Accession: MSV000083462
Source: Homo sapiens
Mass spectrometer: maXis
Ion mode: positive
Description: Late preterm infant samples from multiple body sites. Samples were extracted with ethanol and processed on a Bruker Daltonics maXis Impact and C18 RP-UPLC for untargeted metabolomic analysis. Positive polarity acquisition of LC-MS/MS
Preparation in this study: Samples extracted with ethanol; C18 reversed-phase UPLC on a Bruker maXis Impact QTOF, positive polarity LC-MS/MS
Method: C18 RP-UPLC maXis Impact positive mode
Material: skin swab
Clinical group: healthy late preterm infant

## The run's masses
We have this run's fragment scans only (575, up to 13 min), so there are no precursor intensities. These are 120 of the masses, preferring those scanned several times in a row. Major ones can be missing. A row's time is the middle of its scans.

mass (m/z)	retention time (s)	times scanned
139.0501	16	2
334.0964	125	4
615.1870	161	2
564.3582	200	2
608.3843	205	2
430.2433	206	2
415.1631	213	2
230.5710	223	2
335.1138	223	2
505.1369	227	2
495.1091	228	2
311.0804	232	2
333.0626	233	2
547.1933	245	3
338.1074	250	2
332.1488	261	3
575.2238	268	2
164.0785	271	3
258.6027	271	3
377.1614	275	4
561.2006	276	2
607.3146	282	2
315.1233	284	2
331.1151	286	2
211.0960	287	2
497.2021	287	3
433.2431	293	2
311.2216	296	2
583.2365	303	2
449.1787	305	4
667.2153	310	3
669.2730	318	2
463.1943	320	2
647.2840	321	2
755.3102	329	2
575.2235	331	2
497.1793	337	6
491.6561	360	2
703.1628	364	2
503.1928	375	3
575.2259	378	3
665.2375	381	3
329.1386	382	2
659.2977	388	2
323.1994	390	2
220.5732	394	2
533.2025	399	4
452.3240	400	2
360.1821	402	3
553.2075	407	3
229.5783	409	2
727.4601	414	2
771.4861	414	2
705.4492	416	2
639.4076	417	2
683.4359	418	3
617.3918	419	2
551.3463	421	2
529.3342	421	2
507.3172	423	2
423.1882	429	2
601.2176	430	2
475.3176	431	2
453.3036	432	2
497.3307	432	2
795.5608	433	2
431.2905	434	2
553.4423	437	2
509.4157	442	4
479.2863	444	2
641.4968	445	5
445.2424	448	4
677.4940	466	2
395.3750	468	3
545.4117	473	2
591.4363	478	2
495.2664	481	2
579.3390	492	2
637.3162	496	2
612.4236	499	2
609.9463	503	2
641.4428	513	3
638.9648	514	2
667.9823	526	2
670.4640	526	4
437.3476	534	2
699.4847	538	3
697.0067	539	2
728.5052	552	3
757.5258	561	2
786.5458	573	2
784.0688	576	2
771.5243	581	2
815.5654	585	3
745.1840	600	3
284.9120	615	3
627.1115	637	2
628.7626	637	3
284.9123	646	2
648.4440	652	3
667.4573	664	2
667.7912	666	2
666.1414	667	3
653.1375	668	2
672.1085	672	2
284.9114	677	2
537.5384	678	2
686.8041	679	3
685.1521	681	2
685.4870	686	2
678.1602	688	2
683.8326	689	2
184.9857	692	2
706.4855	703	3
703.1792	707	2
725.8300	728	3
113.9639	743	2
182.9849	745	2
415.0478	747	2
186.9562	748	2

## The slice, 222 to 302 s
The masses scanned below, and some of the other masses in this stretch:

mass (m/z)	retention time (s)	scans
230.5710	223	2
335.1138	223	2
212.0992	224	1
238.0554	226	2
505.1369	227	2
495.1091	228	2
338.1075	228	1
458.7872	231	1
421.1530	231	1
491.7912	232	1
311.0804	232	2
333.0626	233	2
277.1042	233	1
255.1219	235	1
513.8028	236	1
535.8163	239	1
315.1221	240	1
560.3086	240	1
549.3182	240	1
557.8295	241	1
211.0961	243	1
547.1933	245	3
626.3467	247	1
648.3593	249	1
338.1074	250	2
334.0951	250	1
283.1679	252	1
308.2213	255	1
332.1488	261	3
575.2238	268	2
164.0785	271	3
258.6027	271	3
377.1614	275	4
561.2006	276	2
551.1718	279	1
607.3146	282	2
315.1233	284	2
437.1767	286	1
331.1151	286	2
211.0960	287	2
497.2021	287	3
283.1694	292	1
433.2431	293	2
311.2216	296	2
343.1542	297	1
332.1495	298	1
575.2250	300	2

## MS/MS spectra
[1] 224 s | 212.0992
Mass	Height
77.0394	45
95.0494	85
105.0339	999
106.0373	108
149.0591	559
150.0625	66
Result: Tentatively 2-(2-Hydroxyethoxy)ethyl benzoate, O=C(OCCOCCO)c1ccccc1 (C11H14O4, [M+H]+). What was isolated is the M+1 isotope of that ion.

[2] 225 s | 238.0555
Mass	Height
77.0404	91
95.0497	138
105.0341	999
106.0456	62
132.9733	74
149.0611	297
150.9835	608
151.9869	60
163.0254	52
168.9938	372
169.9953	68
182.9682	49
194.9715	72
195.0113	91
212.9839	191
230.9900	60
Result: Reads as iron adduct ion (FeC7H20NO2S+).

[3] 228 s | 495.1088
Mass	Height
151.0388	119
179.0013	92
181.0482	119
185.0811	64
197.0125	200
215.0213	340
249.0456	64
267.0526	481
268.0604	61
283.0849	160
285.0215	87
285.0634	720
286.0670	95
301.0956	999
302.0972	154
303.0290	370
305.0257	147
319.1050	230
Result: Formula candidates: C21H23N2O10S+, score 0.09.

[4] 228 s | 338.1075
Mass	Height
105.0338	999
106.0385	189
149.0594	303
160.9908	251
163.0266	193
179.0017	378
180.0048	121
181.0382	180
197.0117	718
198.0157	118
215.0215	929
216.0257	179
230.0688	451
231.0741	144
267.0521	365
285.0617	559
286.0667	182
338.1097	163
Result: Best ion formula, uncertain: C18H18NaO5+. What was isolated is the M+1 isotope of that ion.

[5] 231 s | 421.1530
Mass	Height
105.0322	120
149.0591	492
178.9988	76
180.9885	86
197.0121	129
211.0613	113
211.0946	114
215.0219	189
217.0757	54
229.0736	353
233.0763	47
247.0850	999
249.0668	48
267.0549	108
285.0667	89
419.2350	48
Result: Formula candidates: C20H26N2O6P+, score 0.11.

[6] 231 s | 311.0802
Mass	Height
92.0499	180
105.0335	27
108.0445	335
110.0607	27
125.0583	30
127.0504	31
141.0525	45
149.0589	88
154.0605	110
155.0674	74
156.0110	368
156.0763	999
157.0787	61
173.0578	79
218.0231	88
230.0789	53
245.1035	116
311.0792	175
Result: Likely Sulfadimethoxine, COc1cc(NS(=O)(=O)c2ccc(N)cc2)nc(OC)n1 (C12H14N4O4S, [M+H]+).
Peak assignments:
- m/z 311.0792 C12H15N4O4S+ precursor
- m/z 245.1035 C12H13N4O2+ (loss of H2O2S)
- m/z 218.0231 C6H8N3O4S+ (piece *S(=O)(=O)Nc1cc(OC)nc(OC)n1)
- m/z 173.0578 C6H9N2O4+ (loss of C6H6N2S)
- m/z 156.0763 C6H10N3O2+ (piece *Nc1cc(OC)nc(OC)n1)
- m/z 156.0110 C6H6NO2S+ (piece *S(=O)(=O)c1ccc(N)cc1)
- m/z 154.0605 C6H8N3O2+ (piece *Nc1cc(OC)nc(OC)n1)
- m/z 149.0589 C9H9O2+ (loss of C3H6N4O2S)
- m/z 108.0445 C6H6NO+
- m/z 92.0499 C6H6N+ (piece *c1ccc(N)cc1)
Chance of each structure for C12H14N4O4S [M+H]+:
- 78% Sulfadimethoxine, COc1cc(NS(=O)(=O)c2ccc(N)cc2)nc(OC)n1
- 9% sulphamoprine, COc1cc(OC)nc(NS(=O)(=O)c2ccc(N)cc2)n1
- 5% Sulfadoxine, COc1ncnc(NS(=O)(=O)c2ccc(N)cc2)c1OC
- 8% not listed

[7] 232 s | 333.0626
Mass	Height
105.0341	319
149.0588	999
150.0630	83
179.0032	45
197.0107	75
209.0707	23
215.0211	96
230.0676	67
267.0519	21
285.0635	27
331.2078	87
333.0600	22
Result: Comes out with scan 6, and together they fit one molecule, C12H14N4O4S, as [M+H]+ there and [M+Na]+ here. Likely Sulfadimethoxine, COc1cc(NS(=O)(=O)c2ccc(N)cc2)nc(OC)n1 (C12H14N4O4S, [M+Na]+). Another ion of the same compound would help confirm this.
Peak assignments:
- m/z 333.0600 C12H14N4NaO4S+ precursor
- m/z 197.0107 C4H6N4NaO2S+ (loss of C8H8O2)
- m/z 105.0341 C7H5O+

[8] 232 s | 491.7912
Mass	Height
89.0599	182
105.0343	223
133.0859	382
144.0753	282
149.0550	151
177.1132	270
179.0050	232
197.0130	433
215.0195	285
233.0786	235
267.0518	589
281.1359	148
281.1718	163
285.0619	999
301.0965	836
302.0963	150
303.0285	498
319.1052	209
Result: By mass alone: 144.0753 C5H10N3O2+, 89.0599 C4H9O2+. Often a marker: 89.0599 (polyethylene glycol unit); isomers are possible.

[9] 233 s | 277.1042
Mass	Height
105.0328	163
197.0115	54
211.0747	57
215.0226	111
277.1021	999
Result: Best ion formula, uncertain: C13H18NaO5+. This scan alone may not settle the call.

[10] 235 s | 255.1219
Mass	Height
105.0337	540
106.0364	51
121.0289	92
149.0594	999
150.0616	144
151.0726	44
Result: Likely 2-[2-(2-hydroxyethoxy)ethoxy]ethyl benzoate, O=C(OCCOCCOCCO)c1ccccc1 (C13H18O5, [M+H]+). Likely class: Benzene and substituted derivatives.
Peak assignments:
- m/z 149.0594 C9H9O2+ (piece *CCOC(=O)c1ccccc1)
- m/z 121.0289 C7H5O2+ (piece *OC(=O)c1ccccc1)
- m/z 105.0337 C7H5O+ benzoyl
Chance of each structure for C13H18O5 [M+H]+:
- 79% 2-[2-(2-hydroxyethoxy)ethoxy]ethyl benzoate, O=C(OCCOCCOCCO)c1ccccc1
- 21% not listed

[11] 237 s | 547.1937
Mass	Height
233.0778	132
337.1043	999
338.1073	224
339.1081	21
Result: Formula candidates: C26H31N2O11+, score 0.08.

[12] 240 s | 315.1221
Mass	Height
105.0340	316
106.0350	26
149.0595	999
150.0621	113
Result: Likely Diethylene glycol dibenzoate, O=C(OCCOCCOC(=O)c1ccccc1)c1ccccc1 (C18H18O5, [M+H]+). This scan alone may not settle the call.
Peak assignments:
- m/z 149.0595 C9H9O2+ (piece *CCOC(=O)c1ccccc1)
- m/z 105.0340 C7H5O+ benzoyl
Chance of each structure for C18H18O5 [M+H]+:
- 84% Diethylene glycol dibenzoate, O=C(OCCOCCOC(=O)c1ccccc1)c1ccccc1
- 16% not listed

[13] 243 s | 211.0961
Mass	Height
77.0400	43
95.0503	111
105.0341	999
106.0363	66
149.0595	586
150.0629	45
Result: Likely 2-(2-Hydroxyethoxy)ethyl benzoate, O=C(OCCOCCO)c1ccccc1 (C11H14O4, [M+H]+).
Peak assignments:
- m/z 149.0595 C9H9O2+ (piece *CCOC(=O)c1ccccc1)
- m/z 105.0341 C7H5O+ benzoyl
- m/z 95.0503 C6H7O+ (loss of C5H8O3)
- m/z 77.0400 C6H5+ phenyl
Chance of each structure for C11H14O4 [M+H]+:
- 75% 2-(2-Hydroxyethoxy)ethyl benzoate, O=C(OCCOCCO)c1ccccc1
- 25% not listed

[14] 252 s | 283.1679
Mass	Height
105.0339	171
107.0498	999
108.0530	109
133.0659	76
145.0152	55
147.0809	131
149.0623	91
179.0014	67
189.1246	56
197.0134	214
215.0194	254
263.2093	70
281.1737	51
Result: Best ion formula, uncertain: C19H23O2+. This scan alone may not settle the call.
Peak assignments:
- m/z 147.0809 C10H11O+ (loss of C9H12O)
- m/z 133.0659 C9H9O+ (loss of C10H14O)
- m/z 107.0498 C7H7O+ (loss of C12H16O)
- m/z 105.0339 C7H5O+ (loss of C12H18O)

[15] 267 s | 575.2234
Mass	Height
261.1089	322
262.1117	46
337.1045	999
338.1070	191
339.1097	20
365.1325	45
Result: Best ion formula, uncertain: C31H36NaO9+.
Peak assignments:
- m/z 365.1325 C20H22NaO5+
- m/z 261.1089 C13H18NaO4+

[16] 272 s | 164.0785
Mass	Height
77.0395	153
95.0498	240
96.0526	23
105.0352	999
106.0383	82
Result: The ion is C10H11O2+. What was isolated is the M+1 isotope of that ion.

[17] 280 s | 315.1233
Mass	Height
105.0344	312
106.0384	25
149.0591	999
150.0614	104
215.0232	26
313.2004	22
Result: Tentatively Diethylene glycol dibenzoate, O=C(OCCOCCOC(=O)c1ccccc1)c1ccccc1 (C18H18O5, [M+H]+).
Peak assignments:
- m/z 149.0591 C9H9O2+ (loss of C9H10O3)
- m/z 105.0344 C7H5O+
Chance of each structure for C18H18O5 [M+H]+:
- 56% Diethylene glycol dibenzoate, O=C(OCCOCCOC(=O)c1ccccc1)c1ccccc1
- 44% not listed

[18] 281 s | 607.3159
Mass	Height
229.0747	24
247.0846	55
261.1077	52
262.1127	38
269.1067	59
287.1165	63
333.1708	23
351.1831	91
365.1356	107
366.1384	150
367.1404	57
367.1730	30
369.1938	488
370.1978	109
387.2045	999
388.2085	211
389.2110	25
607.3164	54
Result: C33H43N4O7+; most likely C33H42N4O7 as [M+H]+. No structure assigned. This scan alone may not settle the call.
Peak assignments:
- m/z 607.3164 C33H43N4O7+ precursor
- m/z 366.1384 C21H20NO5+
- m/z 261.1077 C10H17N2O6+

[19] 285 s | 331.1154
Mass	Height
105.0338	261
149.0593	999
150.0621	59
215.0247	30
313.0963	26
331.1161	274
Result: C16H20NaO6+; most likely C16H20O6 as [M+Na]+. No structure assigned.
Peak assignments:
- m/z 331.1161 C16H20NaO6+ precursor
- m/z 105.0338 C7H5O+
Chance of each structure for C16H20O6 [M+Na]+:
- 9% 2-[2-(2-prop-2-enoyloxyethoxy)ethoxy]ethyl benzoate, C=CC(=O)OCCOCCOCCOC(=O)c1ccccc1
- 8% CCOC(=O)CC1(C2(c3ccccc3)OCCO2)OCCO1
- 83% not listed

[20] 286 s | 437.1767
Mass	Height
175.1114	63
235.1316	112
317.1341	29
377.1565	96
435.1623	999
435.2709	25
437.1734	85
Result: C20H30NaO9+; most likely C20H30O9 as [M+Na]+. No structure assigned.

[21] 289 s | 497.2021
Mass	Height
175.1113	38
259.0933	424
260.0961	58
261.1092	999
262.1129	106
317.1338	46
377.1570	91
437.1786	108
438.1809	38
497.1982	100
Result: C22H34NaO11+; most likely C22H34O11 as [M+Na]+. No structure assigned. This scan alone may not settle the call.
Peak assignments:
- m/z 497.1982 C22H34NaO11+ precursor
- m/z 437.1786 C20H30NaO9+ (loss of C2H4O2)
- m/z 317.1338 C16H22NaO5+ (loss of C6H12O6)
- m/z 261.1092 C13H18NaO4+
- m/z 259.0933 C13H16NaO4+

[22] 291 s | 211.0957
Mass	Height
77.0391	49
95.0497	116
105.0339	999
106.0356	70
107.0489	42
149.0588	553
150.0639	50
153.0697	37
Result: Likely 2-(2-Hydroxyethoxy)ethyl benzoate, O=C(OCCOCCO)c1ccccc1 (C11H14O4, [M+H]+). Likely class: Benzene and substituted derivatives.
Peak assignments:
- m/z 149.0588 C9H9O2+ (piece *CCOC(=O)c1ccccc1)
- m/z 107.0489 C7H7O+ (piece *C(=O)c1ccccc1)
- m/z 105.0339 C7H5O+ benzoyl
- m/z 95.0497 C6H7O+ (loss of C5H8O3)
- m/z 77.0391 C6H5+ phenyl
Chance of each structure for C11H14O4 [M+H]+:
- 75% 2-(2-Hydroxyethoxy)ethyl benzoate, O=C(OCCOCCO)c1ccccc1
- 25% not listed

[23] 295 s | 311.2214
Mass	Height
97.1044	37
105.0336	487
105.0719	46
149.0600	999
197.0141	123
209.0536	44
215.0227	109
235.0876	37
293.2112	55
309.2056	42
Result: The ion is C18H31O4+. This scan alone may not settle the call.
Peak assignments:
- m/z 293.2112 C18H29O3+ (loss of H2O)
- m/z 149.0600 C9H9O2+
- m/z 105.0719 C8H9+
- m/z 105.0336 C7H5O+

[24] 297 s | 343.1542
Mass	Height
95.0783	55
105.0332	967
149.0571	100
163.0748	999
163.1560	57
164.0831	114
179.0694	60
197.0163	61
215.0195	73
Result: Tentatively Di(propylene glycol) dibenzoate, CC(COCC(C)OC(=O)c1ccccc1)OC(=O)c1ccccc1 (C20H22O5, [M+H]+).
Peak assignments:
- m/z 179.0694 C10H11O3+ (loss of C10H12O2)
- m/z 163.0748 C10H11O2+ (loss of C10H12O3)
- m/z 105.0332 C7H5O+
Chance of each structure for C20H22O5 [M+H]+:
- 60% Di(propylene glycol) dibenzoate, CC(COCC(C)OC(=O)c1ccccc1)OC(=O)c1ccccc1
- 11% 2-(2-benzoyloxypropoxy)propyl benzoate, CC(COC(=O)c1ccccc1)OCC(C)OC(=O)c1ccccc1
- 10% 3-(3-benzoyloxypropoxy)propyl benzoate, O=C(OCCCOCCCOC(=O)c1ccccc1)c1ccccc1
- 9% 2-(1-benzoyloxypropan-2-yloxy)propyl benzoate, CC(COC(=O)c1ccccc1)OC(C)COC(=O)c1ccccc1
- 10% not listed

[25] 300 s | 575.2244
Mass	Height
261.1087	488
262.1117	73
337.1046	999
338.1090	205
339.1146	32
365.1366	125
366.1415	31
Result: Best ion formula, uncertain: C31H36NaO9+.
Peak assignments:
- m/z 261.1087 C13H18NaO4+

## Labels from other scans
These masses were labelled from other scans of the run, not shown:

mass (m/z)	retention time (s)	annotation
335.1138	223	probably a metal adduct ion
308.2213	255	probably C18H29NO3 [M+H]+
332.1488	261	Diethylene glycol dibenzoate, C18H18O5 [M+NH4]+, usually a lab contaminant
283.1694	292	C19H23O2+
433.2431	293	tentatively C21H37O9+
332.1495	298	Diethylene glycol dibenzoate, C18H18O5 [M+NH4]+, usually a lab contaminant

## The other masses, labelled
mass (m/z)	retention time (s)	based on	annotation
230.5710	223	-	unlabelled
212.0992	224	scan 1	perhaps an isotope peak of C11H15O4+
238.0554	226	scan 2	probably an iron adduct ion
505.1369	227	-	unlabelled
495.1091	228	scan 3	unlabelled
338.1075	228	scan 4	perhaps an isotope peak of C18H18NaO5+
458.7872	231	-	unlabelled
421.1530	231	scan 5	unlabelled
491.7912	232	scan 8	unlabelled
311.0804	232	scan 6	likely Sulfadimethoxine, C12H14N4O4S [M+H]+, often an added standard
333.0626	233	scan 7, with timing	probably [M+Na]+ of the molecule that gives 311.0804 (likely Sulfadimethoxine), often an added standard
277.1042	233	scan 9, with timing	probably [M+Na]+ of the molecule that gives 255.1219 (likely 2-[2-(2-hydroxyethoxy)ethoxy]ethyl benzoate), usually a lab contaminant
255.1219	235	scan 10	likely 2-[2-(2-hydroxyethoxy)ethoxy]ethyl benzoate, C13H18O5 [M+H]+, usually a lab contaminant
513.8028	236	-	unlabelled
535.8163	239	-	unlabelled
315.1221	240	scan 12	likely Diethylene glycol dibenzoate, C18H18O5 [M+H]+, usually a lab contaminant
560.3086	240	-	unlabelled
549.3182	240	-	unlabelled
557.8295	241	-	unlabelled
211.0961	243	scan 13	likely 2-(2-Hydroxyethoxy)ethyl benzoate, C11H14O4 [M+H]+, usually a lab contaminant
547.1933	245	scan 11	unlabelled
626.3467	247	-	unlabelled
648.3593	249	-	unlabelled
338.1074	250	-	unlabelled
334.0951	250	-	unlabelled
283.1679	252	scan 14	tentatively C19H23O2+
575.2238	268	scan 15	tentatively C31H36NaO9+
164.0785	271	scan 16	perhaps an isotope peak of C10H11O2+
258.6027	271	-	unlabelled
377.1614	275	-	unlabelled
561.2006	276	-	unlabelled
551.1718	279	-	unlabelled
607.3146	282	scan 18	probably C33H42N4O7 [M+H]+
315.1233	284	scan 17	tentatively Diethylene glycol dibenzoate, C18H18O5 [M+H]+, usually a lab contaminant
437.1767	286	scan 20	probably C20H30O9 [M+Na]+
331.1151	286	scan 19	probably C16H20O6 [M+Na]+
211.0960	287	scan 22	likely 2-(2-Hydroxyethoxy)ethyl benzoate, C11H14O4 [M+H]+, usually a lab contaminant
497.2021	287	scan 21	probably C22H34O11 [M+Na]+
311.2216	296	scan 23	probably C18H31O4+
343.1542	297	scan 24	tentatively Di(propylene glycol) dibenzoate, C20H22O5 [M+H]+, usually a lab contaminant
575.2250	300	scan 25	tentatively C31H36NaO9+

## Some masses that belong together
- At 232 s, 2 masses probably come from one molecule, likely Sulfadimethoxine (C12H14N4O4S), often an added standard: 311.0804 [M+H]+ and 333.0626 [M+Na]+.
- At 235 s, 2 masses probably come from one molecule, likely 2-[2-(2-hydroxyethoxy)ethoxy]ethyl benzoate (C13H18O5), usually a lab contaminant: 255.1219 [M+H]+ and 277.1042 [M+Na]+.